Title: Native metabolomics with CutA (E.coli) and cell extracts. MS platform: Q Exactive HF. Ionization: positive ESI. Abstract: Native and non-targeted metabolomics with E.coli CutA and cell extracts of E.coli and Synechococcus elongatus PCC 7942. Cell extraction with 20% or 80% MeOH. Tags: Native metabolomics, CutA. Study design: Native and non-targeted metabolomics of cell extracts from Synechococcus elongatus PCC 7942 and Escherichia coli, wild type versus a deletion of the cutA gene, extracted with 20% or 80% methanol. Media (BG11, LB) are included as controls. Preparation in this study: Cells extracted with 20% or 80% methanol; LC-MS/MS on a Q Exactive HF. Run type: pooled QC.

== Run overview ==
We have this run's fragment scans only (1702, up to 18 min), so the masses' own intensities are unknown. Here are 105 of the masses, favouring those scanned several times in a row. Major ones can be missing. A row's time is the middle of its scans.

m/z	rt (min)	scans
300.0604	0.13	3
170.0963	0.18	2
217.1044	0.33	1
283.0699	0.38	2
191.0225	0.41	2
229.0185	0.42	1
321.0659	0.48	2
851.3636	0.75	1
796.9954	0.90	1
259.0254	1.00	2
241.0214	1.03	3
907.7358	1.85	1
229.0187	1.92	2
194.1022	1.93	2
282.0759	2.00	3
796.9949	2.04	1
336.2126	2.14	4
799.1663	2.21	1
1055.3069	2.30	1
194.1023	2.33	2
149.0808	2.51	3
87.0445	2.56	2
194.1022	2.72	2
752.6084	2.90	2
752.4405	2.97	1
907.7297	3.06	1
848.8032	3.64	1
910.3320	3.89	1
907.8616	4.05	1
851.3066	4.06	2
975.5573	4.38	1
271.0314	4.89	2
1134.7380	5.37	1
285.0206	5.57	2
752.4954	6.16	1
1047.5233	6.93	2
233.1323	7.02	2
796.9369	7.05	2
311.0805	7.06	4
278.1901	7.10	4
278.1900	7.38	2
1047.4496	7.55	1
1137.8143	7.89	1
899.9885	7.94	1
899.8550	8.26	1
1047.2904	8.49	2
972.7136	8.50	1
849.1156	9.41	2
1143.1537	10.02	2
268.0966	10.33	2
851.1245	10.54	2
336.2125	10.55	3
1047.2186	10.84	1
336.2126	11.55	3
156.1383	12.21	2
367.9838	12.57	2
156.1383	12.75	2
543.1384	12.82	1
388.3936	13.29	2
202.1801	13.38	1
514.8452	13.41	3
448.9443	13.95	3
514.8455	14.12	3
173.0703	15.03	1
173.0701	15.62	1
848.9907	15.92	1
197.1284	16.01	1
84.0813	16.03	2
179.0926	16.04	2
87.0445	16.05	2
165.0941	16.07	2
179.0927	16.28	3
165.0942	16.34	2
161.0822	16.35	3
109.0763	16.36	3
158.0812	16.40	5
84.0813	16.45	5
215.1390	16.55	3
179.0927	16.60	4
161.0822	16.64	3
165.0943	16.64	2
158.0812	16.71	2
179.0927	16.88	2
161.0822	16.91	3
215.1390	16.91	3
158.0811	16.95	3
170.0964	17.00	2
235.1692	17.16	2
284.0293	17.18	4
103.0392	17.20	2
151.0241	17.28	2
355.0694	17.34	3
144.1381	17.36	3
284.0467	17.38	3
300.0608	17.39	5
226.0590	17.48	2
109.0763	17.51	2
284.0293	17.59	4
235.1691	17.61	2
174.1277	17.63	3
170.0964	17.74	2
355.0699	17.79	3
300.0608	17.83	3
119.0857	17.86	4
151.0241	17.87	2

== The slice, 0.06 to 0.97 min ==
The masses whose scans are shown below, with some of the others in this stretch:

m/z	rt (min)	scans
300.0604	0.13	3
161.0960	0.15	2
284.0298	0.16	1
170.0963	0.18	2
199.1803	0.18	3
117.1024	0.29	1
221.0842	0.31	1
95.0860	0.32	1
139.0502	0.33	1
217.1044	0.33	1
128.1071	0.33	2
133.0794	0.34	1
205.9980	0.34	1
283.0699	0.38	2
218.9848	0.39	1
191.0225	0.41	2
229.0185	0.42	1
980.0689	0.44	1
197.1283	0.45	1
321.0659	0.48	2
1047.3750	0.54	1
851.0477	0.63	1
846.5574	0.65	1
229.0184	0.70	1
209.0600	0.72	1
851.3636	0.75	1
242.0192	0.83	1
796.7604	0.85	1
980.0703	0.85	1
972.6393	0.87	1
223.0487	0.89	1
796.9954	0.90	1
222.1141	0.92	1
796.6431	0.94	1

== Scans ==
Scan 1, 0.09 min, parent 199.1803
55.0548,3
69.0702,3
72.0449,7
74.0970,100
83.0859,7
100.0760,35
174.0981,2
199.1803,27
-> Ion C11H23N2O+, likely [M+H]+ of C11H22N2O; structure open.
Ranked candidates for C11H22N2O [M+H]+: 3-cyclohexyl-1,1-diethylurea, CCN(CC)C(=O)NC1CCCCC1 (20%); not listed (80%)
Assigned peaks: 72.0449 C3H6NO+; 74.0970 C4H12N+; 83.0859 C6H11+; 100.0760 C5H10NO+ (loss of C6H13N); 199.1803 precursor

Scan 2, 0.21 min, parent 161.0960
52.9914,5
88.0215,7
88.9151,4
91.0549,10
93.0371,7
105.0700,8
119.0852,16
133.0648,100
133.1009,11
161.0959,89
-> The ion is C11H13O+.
Assigned peaks: 91.0549 C7H7+ (loss of C4H6O); 105.0700 C8H9+ (loss of C3H4O); 119.0852 C9H11+ (loss of C2H2O); 133.0648 C9H9O+ (loss of C2H4); 133.1009 C10H13+ (loss of CO); 161.0959 precursor

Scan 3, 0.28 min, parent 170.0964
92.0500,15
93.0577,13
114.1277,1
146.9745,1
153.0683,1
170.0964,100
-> The ion is C12H12N+.
Assigned peaks: 92.0500 C6H6N+ (loss of C6H6); 93.0577 C6H7N+•; 170.0964 precursor

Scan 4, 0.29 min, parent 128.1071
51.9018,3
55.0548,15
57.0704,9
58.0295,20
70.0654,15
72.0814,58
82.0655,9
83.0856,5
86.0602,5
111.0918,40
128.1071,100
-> The ion is C7H14NO+.
Assigned peaks: 55.0548 C4H7+ (loss of C3H7NO); 57.0704 C4H9+ (loss of C3H5NO); 58.0295 C2H4NO+ (loss of C5H10); 70.0654 C4H8N+ (loss of C3H6O); 72.0814 C4H10N+ (loss of C3H4O); 82.0655 C5H8N+ (loss of C2H6O); 83.0856 C6H11+ (loss of CH3NO); 86.0602 C4H8NO+ (loss of C3H6); 128.1071 precursor

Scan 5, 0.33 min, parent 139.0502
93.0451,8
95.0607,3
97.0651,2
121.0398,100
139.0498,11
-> Likely Urocanic acid, O=C(O)C=Cc1cnc[nH]1 (C6H6N2O2, [M+H]+). Class: Azoles.
Ranked candidates for C6H6N2O2 [M+H]+: Urocanic acid, O=C(O)C=Cc1cnc[nH]1 (80%); not listed (20%)
Assigned peaks: 93.0451 C5H5N2+ (loss of CH2O2); 121.0398 C6H5N2O+ (loss of H2O); 139.0498 precursor

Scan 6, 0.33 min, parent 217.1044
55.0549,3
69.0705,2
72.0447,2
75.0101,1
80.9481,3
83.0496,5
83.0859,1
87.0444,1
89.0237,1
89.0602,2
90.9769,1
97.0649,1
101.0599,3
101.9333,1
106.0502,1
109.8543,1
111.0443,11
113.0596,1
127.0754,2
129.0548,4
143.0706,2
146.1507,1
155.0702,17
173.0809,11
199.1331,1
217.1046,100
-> Low-mass fragments fit 173.0809 C8H13O4+, 143.0706 C7H11O3+, 89.0602 C4H9O2+, 72.0447 C3H6NO+. Formula: undetermined. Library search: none.

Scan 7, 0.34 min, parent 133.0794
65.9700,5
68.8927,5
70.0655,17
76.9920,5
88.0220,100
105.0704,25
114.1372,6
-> Ion C5H13N2S+, likely [M+H]+ of C5H12N2S; structure open.
Ranked candidates for C5H12N2S [M+H]+: Tetramethylthiourea, CN(C)C(=S)N(C)C (25%); 2-(1,3-thiazolidin-2-yl)ethanamine, NCCC1NCCS1 (9%); N,N'-Diethylthiourea, CCNC(=S)NCC (7%); not listed (59%)
Assigned peaks: 70.0655 C4H8N+ (loss of CH5NS); 88.0220 C3H6NS+ (loss of C2H7N)

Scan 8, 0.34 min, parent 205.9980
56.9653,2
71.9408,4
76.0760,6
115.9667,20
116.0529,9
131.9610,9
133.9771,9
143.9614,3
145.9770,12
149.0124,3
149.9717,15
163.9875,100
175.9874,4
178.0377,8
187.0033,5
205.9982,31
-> Likely inorganic or metal-containing ion.

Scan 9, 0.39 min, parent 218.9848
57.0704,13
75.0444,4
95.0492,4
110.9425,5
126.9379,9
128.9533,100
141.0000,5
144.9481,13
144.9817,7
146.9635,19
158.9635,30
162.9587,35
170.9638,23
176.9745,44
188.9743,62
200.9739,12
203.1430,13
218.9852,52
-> Likely inorganic or metal-containing ion.

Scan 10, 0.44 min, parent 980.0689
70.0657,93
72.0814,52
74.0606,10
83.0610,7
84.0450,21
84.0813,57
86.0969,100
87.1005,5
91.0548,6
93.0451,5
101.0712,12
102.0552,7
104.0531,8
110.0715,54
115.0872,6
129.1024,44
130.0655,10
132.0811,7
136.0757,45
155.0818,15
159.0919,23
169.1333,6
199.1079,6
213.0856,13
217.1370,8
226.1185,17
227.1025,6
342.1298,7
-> Low-mass fragments fit 115.0872 C5H11N2O+, 110.0715 C5H8N3+, 102.0552 C4H8NO2+, 101.0712 C4H9N2O+, 93.0451 C5H5N2+, 91.0548 C7H7+, 86.0969 C5H12N+, 84.0813 C5H10N+, 84.0450 C4H6NO+, 83.0610 C4H7N2+, 74.0606 C3H8NO+, 72.0814 C4H10N+. Often a marker: 110.0715 (histidine immonium), 86.0969 (leucine or isoleucine immonium), 84.0813 (lysine or pipecolate immonium); isomers are possible. Formula: undetermined. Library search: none.

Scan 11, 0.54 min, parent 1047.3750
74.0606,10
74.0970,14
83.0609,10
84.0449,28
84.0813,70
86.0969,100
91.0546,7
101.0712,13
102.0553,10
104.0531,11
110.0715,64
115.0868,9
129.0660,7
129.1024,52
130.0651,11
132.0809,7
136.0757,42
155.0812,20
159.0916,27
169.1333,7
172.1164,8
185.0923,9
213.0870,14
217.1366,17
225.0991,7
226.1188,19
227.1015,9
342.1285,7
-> Low-mass fragments fit 129.0660 C5H9N2O2+, 115.0868 C5H11N2O+, 110.0715 C5H8N3+, 102.0553 C4H8NO2+, 101.0712 C4H9N2O+, 91.0546 C7H7+, 86.0969 C5H12N+, 84.0813 C5H10N+, 84.0449 C4H6NO+, 83.0609 C4H7N2+. Often a marker: 110.0715 (histidine immonium), 86.0969 (leucine or isoleucine immonium), 84.0813 (lysine or pipecolate immonium); isomers are possible. Formula: undetermined. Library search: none.

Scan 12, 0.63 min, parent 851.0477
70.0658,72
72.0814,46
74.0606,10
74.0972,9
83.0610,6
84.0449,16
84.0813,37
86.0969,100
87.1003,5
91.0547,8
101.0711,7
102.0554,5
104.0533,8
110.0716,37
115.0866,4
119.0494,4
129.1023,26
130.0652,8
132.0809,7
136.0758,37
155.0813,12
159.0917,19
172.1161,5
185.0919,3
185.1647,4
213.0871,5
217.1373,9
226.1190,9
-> Low-mass fragments fit 110.0716 C5H8N3+, 101.0711 C4H9N2O+, 91.0547 C7H7+, 86.0969 C5H12N+, 84.0813 C5H10N+, 84.0449 C4H6NO+, 83.0610 C4H7N2+, 74.0606 C3H8NO+. Often a marker: 110.0716 (histidine immonium), 86.0969 (leucine or isoleucine immonium), 84.0813 (lysine or pipecolate immonium); isomers are possible. Formula: undetermined. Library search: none.

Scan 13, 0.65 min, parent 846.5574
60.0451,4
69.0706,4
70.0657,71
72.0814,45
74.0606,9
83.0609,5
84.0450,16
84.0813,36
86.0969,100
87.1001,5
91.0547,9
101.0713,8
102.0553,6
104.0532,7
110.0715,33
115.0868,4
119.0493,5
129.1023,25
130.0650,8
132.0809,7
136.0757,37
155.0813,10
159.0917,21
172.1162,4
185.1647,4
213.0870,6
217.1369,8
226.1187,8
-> Low-mass fragments fit 110.0715 C5H8N3+, 102.0553 C4H8NO2+, 101.0713 C4H9N2O+, 91.0547 C7H7+, 86.0969 C5H12N+, 84.0813 C5H10N+, 84.0450 C4H6NO+, 83.0609 C4H7N2+, 74.0606 C3H8NO+. Often a marker: 110.0715 (histidine immonium), 86.0969 (leucine or isoleucine immonium), 84.0813 (lysine or pipecolate immonium); isomers are possible. Formula: undetermined. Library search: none.

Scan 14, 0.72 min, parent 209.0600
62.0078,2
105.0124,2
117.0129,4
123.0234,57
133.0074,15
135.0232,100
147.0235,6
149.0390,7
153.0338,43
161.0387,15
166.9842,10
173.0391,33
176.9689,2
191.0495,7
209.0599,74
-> Formula only (level 4): ion C14H9O2+; adduct uncertain.

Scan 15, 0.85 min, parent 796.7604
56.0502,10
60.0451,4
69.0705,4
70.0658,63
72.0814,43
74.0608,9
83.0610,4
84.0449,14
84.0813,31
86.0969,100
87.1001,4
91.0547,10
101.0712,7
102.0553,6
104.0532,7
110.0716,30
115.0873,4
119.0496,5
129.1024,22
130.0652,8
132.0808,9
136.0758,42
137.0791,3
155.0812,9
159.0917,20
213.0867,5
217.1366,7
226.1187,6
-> Low-mass fragments fit 110.0716 C5H8N3+, 102.0553 C4H8NO2+, 101.0712 C4H9N2O+, 91.0547 C7H7+, 86.0969 C5H12N+, 84.0813 C5H10N+, 84.0449 C4H6NO+. Often a marker: 110.0716 (histidine immonium), 86.0969 (leucine or isoleucine immonium), 84.0813 (lysine or pipecolate immonium); isomers are possible. Formula: undetermined. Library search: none.

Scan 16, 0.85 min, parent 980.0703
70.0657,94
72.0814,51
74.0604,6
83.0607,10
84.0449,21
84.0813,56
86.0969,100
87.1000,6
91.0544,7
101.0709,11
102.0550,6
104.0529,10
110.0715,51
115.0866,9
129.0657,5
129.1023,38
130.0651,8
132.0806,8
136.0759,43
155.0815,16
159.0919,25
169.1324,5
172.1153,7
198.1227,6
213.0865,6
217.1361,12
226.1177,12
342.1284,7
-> Low-mass fragments fit 129.0657 C5H9N2O2+, 115.0866 C5H11N2O+, 110.0715 C5H8N3+, 102.0550 C4H8NO2+, 101.0709 C4H9N2O+, 91.0544 C7H7+, 86.0969 C5H12N+, 84.0813 C5H10N+, 84.0449 C4H6NO+, 83.0607 C4H7N2+, 74.0604 C3H8NO+. Often a marker: 110.0715 (histidine immonium), 86.0969 (leucine or isoleucine immonium), 84.0813 (lysine or pipecolate immonium); isomers are possible. Formula: undetermined. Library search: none.

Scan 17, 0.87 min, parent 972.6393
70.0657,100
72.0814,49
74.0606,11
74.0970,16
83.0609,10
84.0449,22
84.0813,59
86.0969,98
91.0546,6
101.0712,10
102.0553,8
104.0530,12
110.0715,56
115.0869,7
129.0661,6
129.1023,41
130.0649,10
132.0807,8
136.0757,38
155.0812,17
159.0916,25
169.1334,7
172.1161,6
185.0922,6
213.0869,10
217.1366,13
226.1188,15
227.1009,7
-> Low-mass fragments fit 169.1334 C9H17N2O+, 129.0661 C5H9N2O2+, 115.0869 C5H11N2O+, 110.0715 C5H8N3+, 102.0553 C4H8NO2+, 101.0712 C4H9N2O+, 91.0546 C7H7+, 86.0969 C5H12N+, 84.0813 C5H10N+, 84.0449 C4H6NO+, 83.0609 C4H7N2+, 74.0970 C4H12N+, 72.0814 C4H10N+, 70.0657 C4H8N+. Often a marker: 110.0715 (histidine immonium), 86.0969 (leucine or isoleucine immonium), 84.0813 (lysine or pipecolate immonium); isomers are possible. Formula: undetermined. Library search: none.

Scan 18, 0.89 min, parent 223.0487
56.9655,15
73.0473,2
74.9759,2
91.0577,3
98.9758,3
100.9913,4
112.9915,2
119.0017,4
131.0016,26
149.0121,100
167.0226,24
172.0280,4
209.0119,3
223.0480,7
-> Likely calcium adduct ion: CaC6H15O6+.

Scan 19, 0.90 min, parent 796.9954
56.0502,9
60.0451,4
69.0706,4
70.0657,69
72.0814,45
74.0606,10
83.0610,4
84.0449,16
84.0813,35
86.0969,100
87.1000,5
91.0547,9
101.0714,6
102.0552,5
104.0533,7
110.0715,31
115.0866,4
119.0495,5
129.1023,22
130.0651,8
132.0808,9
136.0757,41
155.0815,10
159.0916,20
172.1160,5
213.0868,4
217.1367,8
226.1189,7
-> Low-mass fragments fit 110.0715 C5H8N3+, 102.0552 C4H8NO2+, 101.0714 C4H9N2O+, 91.0547 C7H7+, 86.0969 C5H12N+, 84.0813 C5H10N+, 84.0449 C4H6NO+, 74.0606 C3H8NO+. Often a marker: 110.0715 (histidine immonium), 86.0969 (leucine or isoleucine immonium), 84.0813 (lysine or pipecolate immonium); isomers are possible. Formula: undetermined. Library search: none.

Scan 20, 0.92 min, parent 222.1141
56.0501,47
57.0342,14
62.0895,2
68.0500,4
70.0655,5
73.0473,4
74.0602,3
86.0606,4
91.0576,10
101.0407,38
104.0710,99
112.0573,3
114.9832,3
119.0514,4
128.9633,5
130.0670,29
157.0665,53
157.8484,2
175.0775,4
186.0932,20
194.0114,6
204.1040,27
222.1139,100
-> Mass differences fit H2O to 204.1040, 2 H2O to 186.0932. Low-mass fragments fit 104.0710 C4H10NO2+, 70.0655 C4H8N+. Formula: undetermined. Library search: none.

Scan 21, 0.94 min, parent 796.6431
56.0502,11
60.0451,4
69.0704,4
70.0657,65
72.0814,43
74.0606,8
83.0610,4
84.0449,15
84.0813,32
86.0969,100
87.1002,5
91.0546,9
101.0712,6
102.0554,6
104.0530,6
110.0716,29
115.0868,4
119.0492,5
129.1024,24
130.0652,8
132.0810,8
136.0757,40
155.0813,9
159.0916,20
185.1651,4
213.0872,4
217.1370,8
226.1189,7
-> Low-mass fragments fit 110.0716 C5H8N3+, 102.0554 C4H8NO2+, 101.0712 C4H9N2O+, 91.0546 C7H7+, 86.0969 C5H12N+, 84.0813 C5H10N+, 84.0449 C4H6NO+. Often a marker: 110.0716 (histidine immonium), 86.0969 (leucine or isoleucine immonium), 84.0813 (lysine or pipecolate immonium); isomers are possible. Formula: undetermined. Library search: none.

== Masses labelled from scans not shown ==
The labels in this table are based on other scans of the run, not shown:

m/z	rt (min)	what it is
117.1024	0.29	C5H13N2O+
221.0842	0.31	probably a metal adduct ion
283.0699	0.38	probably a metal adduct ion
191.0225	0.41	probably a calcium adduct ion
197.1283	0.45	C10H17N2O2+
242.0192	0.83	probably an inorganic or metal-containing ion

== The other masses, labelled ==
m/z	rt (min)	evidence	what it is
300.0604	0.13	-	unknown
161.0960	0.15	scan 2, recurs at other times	C11H13O+ (perhaps background, or a peak's tail)
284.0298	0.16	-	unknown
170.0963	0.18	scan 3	C12H12N+
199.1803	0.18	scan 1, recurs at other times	probably C11H22N2O [M+H]+ (perhaps background, or a peak's tail)
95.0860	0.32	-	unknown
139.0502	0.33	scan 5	likely Urocanic acid, C6H6N2O2 [M+H]+
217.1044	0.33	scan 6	unknown
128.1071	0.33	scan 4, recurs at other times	C7H14NO+ (perhaps background, or a peak's tail)
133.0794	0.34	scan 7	probably C5H12N2S [M+H]+
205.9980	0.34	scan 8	probably an inorganic or metal-containing ion
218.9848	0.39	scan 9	probably an inorganic or metal-containing ion
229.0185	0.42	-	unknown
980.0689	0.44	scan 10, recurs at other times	unknown (perhaps background, or a peak's tail)
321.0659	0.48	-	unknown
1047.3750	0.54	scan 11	unknown
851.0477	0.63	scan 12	unknown
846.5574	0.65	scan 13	unknown
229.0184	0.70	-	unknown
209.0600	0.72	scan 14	C14H9O2+
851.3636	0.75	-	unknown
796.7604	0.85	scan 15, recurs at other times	unknown (perhaps background, or a peak's tail)
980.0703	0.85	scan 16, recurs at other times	unknown (perhaps background, or a peak's tail)
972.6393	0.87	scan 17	unknown
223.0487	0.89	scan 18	probably a calcium adduct ion
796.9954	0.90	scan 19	unknown
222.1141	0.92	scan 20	unknown
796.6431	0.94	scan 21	unknown